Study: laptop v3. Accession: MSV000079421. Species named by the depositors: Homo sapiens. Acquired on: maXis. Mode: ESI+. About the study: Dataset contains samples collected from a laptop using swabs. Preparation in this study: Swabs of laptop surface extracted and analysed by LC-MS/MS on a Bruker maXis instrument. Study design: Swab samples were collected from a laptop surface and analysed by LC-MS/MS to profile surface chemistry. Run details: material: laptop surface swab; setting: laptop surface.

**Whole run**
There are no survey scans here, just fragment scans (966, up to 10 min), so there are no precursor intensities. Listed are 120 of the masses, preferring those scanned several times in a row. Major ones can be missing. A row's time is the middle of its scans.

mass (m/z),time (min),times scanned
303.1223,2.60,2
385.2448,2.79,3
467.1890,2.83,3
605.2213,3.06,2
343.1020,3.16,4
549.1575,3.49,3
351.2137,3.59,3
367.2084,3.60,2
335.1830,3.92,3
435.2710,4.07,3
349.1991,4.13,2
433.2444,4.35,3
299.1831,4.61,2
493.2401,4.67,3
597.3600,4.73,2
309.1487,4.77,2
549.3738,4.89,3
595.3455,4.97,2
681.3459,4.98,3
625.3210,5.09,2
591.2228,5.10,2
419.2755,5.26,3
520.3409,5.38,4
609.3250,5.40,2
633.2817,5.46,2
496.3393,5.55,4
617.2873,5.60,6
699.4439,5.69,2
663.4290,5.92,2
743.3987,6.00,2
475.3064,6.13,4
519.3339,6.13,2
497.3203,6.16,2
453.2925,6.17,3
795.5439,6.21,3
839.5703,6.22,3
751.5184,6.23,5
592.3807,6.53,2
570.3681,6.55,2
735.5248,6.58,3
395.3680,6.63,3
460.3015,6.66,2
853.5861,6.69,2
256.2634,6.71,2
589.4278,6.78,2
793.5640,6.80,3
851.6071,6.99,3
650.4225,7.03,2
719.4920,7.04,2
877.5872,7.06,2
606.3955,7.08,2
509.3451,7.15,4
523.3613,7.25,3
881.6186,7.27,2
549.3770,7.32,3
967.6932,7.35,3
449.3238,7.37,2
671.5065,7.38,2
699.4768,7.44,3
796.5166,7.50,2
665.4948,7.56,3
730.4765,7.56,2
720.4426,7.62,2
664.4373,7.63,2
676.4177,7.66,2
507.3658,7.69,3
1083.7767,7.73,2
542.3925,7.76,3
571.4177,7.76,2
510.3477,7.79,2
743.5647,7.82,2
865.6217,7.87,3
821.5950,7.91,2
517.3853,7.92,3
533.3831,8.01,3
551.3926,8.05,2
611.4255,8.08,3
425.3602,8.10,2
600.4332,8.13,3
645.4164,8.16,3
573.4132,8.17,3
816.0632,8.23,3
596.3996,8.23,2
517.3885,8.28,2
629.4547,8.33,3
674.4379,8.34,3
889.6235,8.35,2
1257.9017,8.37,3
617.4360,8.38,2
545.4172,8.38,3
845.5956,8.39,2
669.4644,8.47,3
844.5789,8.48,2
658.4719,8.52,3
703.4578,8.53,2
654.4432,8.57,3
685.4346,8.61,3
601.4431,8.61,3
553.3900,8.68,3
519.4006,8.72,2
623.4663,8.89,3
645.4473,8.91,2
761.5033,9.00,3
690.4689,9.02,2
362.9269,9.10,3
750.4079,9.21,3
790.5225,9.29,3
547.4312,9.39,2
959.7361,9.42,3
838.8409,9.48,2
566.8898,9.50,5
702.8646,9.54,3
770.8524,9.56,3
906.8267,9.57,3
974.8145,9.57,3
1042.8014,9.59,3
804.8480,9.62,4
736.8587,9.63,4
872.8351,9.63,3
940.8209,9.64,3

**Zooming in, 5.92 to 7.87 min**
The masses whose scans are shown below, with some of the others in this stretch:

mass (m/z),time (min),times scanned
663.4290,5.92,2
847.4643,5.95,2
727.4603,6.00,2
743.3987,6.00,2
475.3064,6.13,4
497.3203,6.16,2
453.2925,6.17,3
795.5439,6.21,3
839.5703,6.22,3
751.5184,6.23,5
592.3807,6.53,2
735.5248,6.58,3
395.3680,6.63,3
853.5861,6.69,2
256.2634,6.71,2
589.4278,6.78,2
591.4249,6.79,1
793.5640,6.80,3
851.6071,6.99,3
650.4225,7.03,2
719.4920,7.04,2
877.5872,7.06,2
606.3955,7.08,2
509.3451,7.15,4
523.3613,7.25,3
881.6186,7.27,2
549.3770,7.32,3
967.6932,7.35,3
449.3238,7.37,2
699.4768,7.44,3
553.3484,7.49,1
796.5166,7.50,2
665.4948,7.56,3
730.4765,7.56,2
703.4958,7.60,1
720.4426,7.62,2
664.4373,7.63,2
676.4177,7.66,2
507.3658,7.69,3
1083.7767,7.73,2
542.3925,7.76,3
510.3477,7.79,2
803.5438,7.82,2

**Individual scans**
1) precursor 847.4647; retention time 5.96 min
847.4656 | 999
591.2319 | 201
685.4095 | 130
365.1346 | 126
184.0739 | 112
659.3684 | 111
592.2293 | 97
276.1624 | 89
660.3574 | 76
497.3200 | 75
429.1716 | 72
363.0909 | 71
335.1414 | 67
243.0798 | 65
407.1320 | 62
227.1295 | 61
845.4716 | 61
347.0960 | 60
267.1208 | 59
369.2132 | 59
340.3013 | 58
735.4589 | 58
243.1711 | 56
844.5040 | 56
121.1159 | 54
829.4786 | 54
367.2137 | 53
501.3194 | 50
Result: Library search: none. No confident formula. Mass differences fit C6H10O5 to 685.4095.

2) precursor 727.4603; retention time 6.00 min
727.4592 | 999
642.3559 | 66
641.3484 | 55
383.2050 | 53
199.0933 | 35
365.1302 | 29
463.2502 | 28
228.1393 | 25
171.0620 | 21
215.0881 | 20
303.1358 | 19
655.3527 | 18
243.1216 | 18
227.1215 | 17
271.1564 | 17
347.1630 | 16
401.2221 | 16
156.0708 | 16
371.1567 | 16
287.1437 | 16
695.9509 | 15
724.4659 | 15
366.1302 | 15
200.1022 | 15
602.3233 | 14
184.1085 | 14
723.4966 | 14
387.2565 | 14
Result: Best ion formula, uncertain: C37H68NaO12+.
Peak formulas, by exact mass: 171.0620: C6H12NaO4+ | 199.0933: C8H16NaO4+ | 215.0881: C8H16NaO5+ | 287.1437: C21H19O+ | 371.1567: C14H27O11+ | 463.2502: C20H40NaO10+ | 641.3484: C31H54NaO12+ (loss of C6H14) | 642.3559: C31H55NaO12+• | 727.4592: C37H68NaO12+ (precursor)
Candidates for C37H68O12 [M+Na]+, with the chance of each: CCCCCCCCCc1ccc(OCCOCCOCCOCCOCCOCCOCCOCCOCCOCCOCCO)cc1, p=0.29 | something else, p=0.71

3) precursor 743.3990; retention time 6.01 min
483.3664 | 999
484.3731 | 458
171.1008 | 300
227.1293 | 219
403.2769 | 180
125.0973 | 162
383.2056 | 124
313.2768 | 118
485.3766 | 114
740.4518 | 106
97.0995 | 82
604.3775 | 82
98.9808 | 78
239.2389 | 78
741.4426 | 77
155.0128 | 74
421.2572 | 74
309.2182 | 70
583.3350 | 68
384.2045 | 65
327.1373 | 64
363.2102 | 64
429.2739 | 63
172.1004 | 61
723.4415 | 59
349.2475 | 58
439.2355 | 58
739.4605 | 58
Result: Likely the lipid PI 25:1;O2 (C34H63O15P, [M+H]+).
Peak formulas, by exact mass: 171.1008: C9H15O3+ | 309.2182: C15H34O4P+ | 383.2056: C20H31O7+ | 429.2739: C23H42O5P+ | 483.3664: C28H51O6+

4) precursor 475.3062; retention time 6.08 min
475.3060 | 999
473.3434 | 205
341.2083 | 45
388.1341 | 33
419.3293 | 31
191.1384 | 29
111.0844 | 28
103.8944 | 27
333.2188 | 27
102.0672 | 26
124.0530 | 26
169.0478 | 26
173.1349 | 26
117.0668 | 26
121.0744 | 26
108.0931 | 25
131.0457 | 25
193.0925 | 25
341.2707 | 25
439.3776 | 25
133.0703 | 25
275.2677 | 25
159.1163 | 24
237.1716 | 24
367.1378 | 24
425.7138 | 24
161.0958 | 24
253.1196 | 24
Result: Best ion formula, uncertain: C28H43O6+. This scan alone may not settle the call.

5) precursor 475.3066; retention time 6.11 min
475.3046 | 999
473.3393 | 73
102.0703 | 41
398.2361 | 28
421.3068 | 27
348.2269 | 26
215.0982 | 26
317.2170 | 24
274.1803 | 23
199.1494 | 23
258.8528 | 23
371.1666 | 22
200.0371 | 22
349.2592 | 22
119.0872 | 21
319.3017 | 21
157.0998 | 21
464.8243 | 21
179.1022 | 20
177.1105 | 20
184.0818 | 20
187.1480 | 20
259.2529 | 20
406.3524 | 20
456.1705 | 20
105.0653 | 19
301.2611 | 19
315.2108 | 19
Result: Best ion formula, uncertain: C28H43O6+. This scan alone may not settle the call.

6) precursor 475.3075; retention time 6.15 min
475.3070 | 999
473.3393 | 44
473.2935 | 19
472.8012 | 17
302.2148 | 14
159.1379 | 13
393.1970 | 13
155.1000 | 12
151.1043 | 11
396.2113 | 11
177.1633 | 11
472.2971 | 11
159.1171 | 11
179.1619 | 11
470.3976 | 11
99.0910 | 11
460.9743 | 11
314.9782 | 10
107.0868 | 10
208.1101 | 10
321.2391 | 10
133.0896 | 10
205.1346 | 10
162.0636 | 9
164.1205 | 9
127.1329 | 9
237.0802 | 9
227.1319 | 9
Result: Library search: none. No confident formula. Fragments with one fitting formula: 159.1171 C12H15+, 99.0910 C5H11N2+.

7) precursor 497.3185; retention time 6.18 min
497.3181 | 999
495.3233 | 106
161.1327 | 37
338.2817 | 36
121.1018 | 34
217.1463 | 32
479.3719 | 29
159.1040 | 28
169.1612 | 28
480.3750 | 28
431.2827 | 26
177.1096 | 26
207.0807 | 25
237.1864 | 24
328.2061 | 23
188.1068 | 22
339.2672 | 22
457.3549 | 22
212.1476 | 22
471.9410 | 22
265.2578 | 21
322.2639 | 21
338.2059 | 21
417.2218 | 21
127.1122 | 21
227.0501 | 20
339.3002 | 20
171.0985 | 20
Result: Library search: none. No confident formula. Fragments with one fitting formula: 161.1327 C12H17+, 127.1122 C8H15O+, 121.1018 C9H13+.

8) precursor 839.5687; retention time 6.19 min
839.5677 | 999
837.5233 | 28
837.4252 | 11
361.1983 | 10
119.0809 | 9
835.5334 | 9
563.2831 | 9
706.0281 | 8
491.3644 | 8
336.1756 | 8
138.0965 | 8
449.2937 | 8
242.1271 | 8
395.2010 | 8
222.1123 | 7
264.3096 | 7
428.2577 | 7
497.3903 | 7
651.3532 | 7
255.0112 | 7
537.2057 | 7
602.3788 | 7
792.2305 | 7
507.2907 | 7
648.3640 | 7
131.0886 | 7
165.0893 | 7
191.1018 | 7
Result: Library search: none. No confident formula. Fragments with one fitting formula: 119.0809 C4H11N2O2+.

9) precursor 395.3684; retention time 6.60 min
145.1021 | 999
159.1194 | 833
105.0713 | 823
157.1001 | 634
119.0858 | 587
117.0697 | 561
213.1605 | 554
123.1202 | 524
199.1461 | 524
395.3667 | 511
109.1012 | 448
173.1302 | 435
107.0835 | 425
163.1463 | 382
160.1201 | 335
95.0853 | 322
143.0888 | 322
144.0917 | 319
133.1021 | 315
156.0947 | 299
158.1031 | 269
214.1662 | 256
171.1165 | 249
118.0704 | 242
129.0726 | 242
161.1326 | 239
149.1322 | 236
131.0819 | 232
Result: Best ion formula, uncertain: C29H47+. Much of the strong signal is not assigned to this ion.

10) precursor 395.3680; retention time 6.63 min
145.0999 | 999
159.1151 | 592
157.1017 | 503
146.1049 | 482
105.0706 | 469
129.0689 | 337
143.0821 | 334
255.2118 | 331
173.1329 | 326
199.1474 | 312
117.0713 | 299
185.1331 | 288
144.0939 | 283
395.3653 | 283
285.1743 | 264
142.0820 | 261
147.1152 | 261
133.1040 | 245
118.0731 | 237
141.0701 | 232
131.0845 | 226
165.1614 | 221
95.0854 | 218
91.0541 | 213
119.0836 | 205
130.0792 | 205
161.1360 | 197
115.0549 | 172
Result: Composition C29H47+; not identified further. This scan alone may not settle the call.

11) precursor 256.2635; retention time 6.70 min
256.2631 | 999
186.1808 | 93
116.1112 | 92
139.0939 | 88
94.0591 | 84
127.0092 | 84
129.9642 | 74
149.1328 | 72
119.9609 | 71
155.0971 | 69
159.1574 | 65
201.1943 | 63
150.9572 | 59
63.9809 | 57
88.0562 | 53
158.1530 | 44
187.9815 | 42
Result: Best ion formula, uncertain: C16H34NO+. This scan alone may not settle the call.

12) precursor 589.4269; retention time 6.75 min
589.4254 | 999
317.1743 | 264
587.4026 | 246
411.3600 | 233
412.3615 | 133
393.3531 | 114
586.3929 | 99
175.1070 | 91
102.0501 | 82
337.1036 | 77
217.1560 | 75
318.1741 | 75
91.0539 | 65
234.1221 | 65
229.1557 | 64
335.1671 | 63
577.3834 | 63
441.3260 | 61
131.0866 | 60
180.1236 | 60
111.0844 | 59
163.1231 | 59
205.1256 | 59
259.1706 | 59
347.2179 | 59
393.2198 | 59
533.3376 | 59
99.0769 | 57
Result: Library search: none. No confident formula. Fragments with one fitting formula: 163.1231 C10H15N2+, 91.0539 C7H7+. Often a marker: 91.0539 (benzyl or tropylium); isomers are possible.

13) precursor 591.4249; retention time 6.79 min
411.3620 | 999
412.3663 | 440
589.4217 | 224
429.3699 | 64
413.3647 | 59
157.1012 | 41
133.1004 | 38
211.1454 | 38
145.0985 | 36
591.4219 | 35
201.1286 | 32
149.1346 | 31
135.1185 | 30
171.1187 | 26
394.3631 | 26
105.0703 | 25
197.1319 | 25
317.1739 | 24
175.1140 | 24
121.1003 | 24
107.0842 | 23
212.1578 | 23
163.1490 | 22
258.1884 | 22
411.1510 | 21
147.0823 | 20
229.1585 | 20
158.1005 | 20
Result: Ion C35H59O7+, likely [M+H]+ of C35H58O7; structure open.
Peak formulas, by exact mass: 157.1012: C12H13+ | 411.3620: C29H47O+ (loss of C6H12O6) | 429.3699: C29H49O2+ (loss of C6H10O5) | 591.4219: C35H59O7+ (precursor)
Candidates for C35H58O7 [M+H]+, with the chance of each: CCC(CCC(C)C1CCC2C3C(=O)C=C4CC(OC5OC(CO)C(O)C(O)C5O)CCC4(C)C3CCC12C)C(C)C, p=0.47 | something else, p=0.53

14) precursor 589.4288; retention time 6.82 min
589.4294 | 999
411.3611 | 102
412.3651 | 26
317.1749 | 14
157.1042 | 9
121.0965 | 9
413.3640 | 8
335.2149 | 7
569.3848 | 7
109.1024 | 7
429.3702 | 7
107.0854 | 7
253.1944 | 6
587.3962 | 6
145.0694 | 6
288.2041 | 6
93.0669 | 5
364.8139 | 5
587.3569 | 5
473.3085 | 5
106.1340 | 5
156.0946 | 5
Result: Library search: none. No confident formula. Fragments with one fitting formula: 121.0965 C4H13N2O2+, 107.0854 C8H11+.

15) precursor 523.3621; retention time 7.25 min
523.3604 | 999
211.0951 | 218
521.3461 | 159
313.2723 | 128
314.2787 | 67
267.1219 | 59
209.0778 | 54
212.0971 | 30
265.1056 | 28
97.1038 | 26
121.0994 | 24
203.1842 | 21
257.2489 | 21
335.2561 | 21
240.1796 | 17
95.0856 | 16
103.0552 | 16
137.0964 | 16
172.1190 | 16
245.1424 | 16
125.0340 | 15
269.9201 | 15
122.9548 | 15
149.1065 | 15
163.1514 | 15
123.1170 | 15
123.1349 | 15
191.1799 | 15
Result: Best ion formula, uncertain: C28H52NaO7+.
Peak formulas, by exact mass: 95.0856: C7H11+ | 103.0552: C8H7+ | 123.1170: C9H15+ | 137.0964: C9H13O+ | 191.1799: C14H23+ | 209.0778: C9H14NaO4+ | 257.2489: C16H33O2+ | 313.2723: C19H37O3+ | 523.3604: C28H52NaO7+ (precursor)

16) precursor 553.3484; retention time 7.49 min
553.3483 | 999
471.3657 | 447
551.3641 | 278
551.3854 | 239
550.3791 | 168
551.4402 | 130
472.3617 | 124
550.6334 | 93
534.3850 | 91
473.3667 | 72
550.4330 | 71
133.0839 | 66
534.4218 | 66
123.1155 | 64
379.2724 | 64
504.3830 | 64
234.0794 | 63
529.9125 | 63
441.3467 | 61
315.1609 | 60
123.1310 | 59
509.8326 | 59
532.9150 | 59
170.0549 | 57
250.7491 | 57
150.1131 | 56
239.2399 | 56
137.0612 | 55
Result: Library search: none. No confident formula. Fragments with one fitting formula: 170.0549 C6H8N3O3+, 150.1131 C6H16NO3+.

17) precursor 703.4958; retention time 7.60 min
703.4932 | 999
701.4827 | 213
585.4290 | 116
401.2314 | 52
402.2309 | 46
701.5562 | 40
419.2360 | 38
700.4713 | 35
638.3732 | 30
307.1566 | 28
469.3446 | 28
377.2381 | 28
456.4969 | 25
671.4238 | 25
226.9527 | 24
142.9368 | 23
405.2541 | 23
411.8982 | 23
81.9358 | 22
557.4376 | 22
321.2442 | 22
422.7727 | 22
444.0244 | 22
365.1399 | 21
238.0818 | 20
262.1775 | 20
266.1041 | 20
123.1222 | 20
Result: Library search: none. No confident formula. Mass differences fit C6H10O4 to 557.4376.

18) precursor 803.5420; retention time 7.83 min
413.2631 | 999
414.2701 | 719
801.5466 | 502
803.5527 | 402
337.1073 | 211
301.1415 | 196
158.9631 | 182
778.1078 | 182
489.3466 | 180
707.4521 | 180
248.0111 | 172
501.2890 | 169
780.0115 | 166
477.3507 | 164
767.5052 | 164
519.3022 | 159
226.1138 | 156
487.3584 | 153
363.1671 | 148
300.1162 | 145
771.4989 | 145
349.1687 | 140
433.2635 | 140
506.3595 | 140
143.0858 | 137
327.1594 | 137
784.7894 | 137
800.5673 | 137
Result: Best ion formula, uncertain: C48H76NaO8+. This scan alone may not settle the call.

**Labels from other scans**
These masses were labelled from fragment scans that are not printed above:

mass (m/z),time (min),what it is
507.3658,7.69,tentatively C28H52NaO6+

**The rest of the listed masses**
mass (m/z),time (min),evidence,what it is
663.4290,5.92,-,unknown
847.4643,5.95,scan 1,unknown
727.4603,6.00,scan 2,tentatively C37H68NaO12+
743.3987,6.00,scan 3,"likely PI 25:1;O2, C34H63O15P [M+H]+"
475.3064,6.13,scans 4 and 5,"tentatively C28H43O6+, in a PEG-type series, so probably a contaminant"
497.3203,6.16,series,"probably a PEG-type polymer or detergent, in a series 44.026 Da apart in neutral mass"
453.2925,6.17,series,"probably a PEG-type polymer or detergent, in a series 44.026 Da apart in neutral mass"
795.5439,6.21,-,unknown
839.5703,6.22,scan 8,unknown
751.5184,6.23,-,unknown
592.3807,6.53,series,"probably a PEG-type polymer or detergent, in a series 44.026 Da apart in neutral mass"
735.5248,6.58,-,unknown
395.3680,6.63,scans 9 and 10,tentatively C29H47+ (the spectrum may be mixed)
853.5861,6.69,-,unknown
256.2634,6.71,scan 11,tentatively C16H34NO+
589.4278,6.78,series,"probably a PEG-type polymer or detergent, in a series 44.026 Da apart in neutral mass"
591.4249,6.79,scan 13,probably C35H58O7 [M+H]+
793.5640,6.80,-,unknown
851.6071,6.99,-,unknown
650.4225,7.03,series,"probably a PEG-type polymer or detergent, in a series 44.026 Da apart in neutral mass"
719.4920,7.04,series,"probably a PEG-type polymer or detergent, in a series 44.026 Da apart in neutral mass"
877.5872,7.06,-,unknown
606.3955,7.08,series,"probably a PEG-type polymer or detergent, in a series 44.026 Da apart in neutral mass"
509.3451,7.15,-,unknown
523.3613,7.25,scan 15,tentatively C28H52NaO7+
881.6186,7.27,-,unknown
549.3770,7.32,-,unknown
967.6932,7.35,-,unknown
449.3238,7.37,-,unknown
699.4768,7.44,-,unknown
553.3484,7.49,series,"probably a PEG-type polymer or detergent, in a series 44.026 Da apart in neutral mass"
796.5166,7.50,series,"probably a PEG-type polymer or detergent, in a series 44.026 Da apart in neutral mass"
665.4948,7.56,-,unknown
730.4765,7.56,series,"probably a PEG-type polymer or detergent, in a series 44.026 Da apart in neutral mass"
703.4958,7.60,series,"probably a PEG-type polymer or detergent, in a series 44.026 Da apart in neutral mass"
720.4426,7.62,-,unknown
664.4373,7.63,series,"probably a PEG-type polymer or detergent, in a series 44.026 Da apart in neutral mass"
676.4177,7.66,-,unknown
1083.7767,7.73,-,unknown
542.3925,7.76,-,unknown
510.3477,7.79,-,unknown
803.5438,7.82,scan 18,tentatively C48H76NaO8+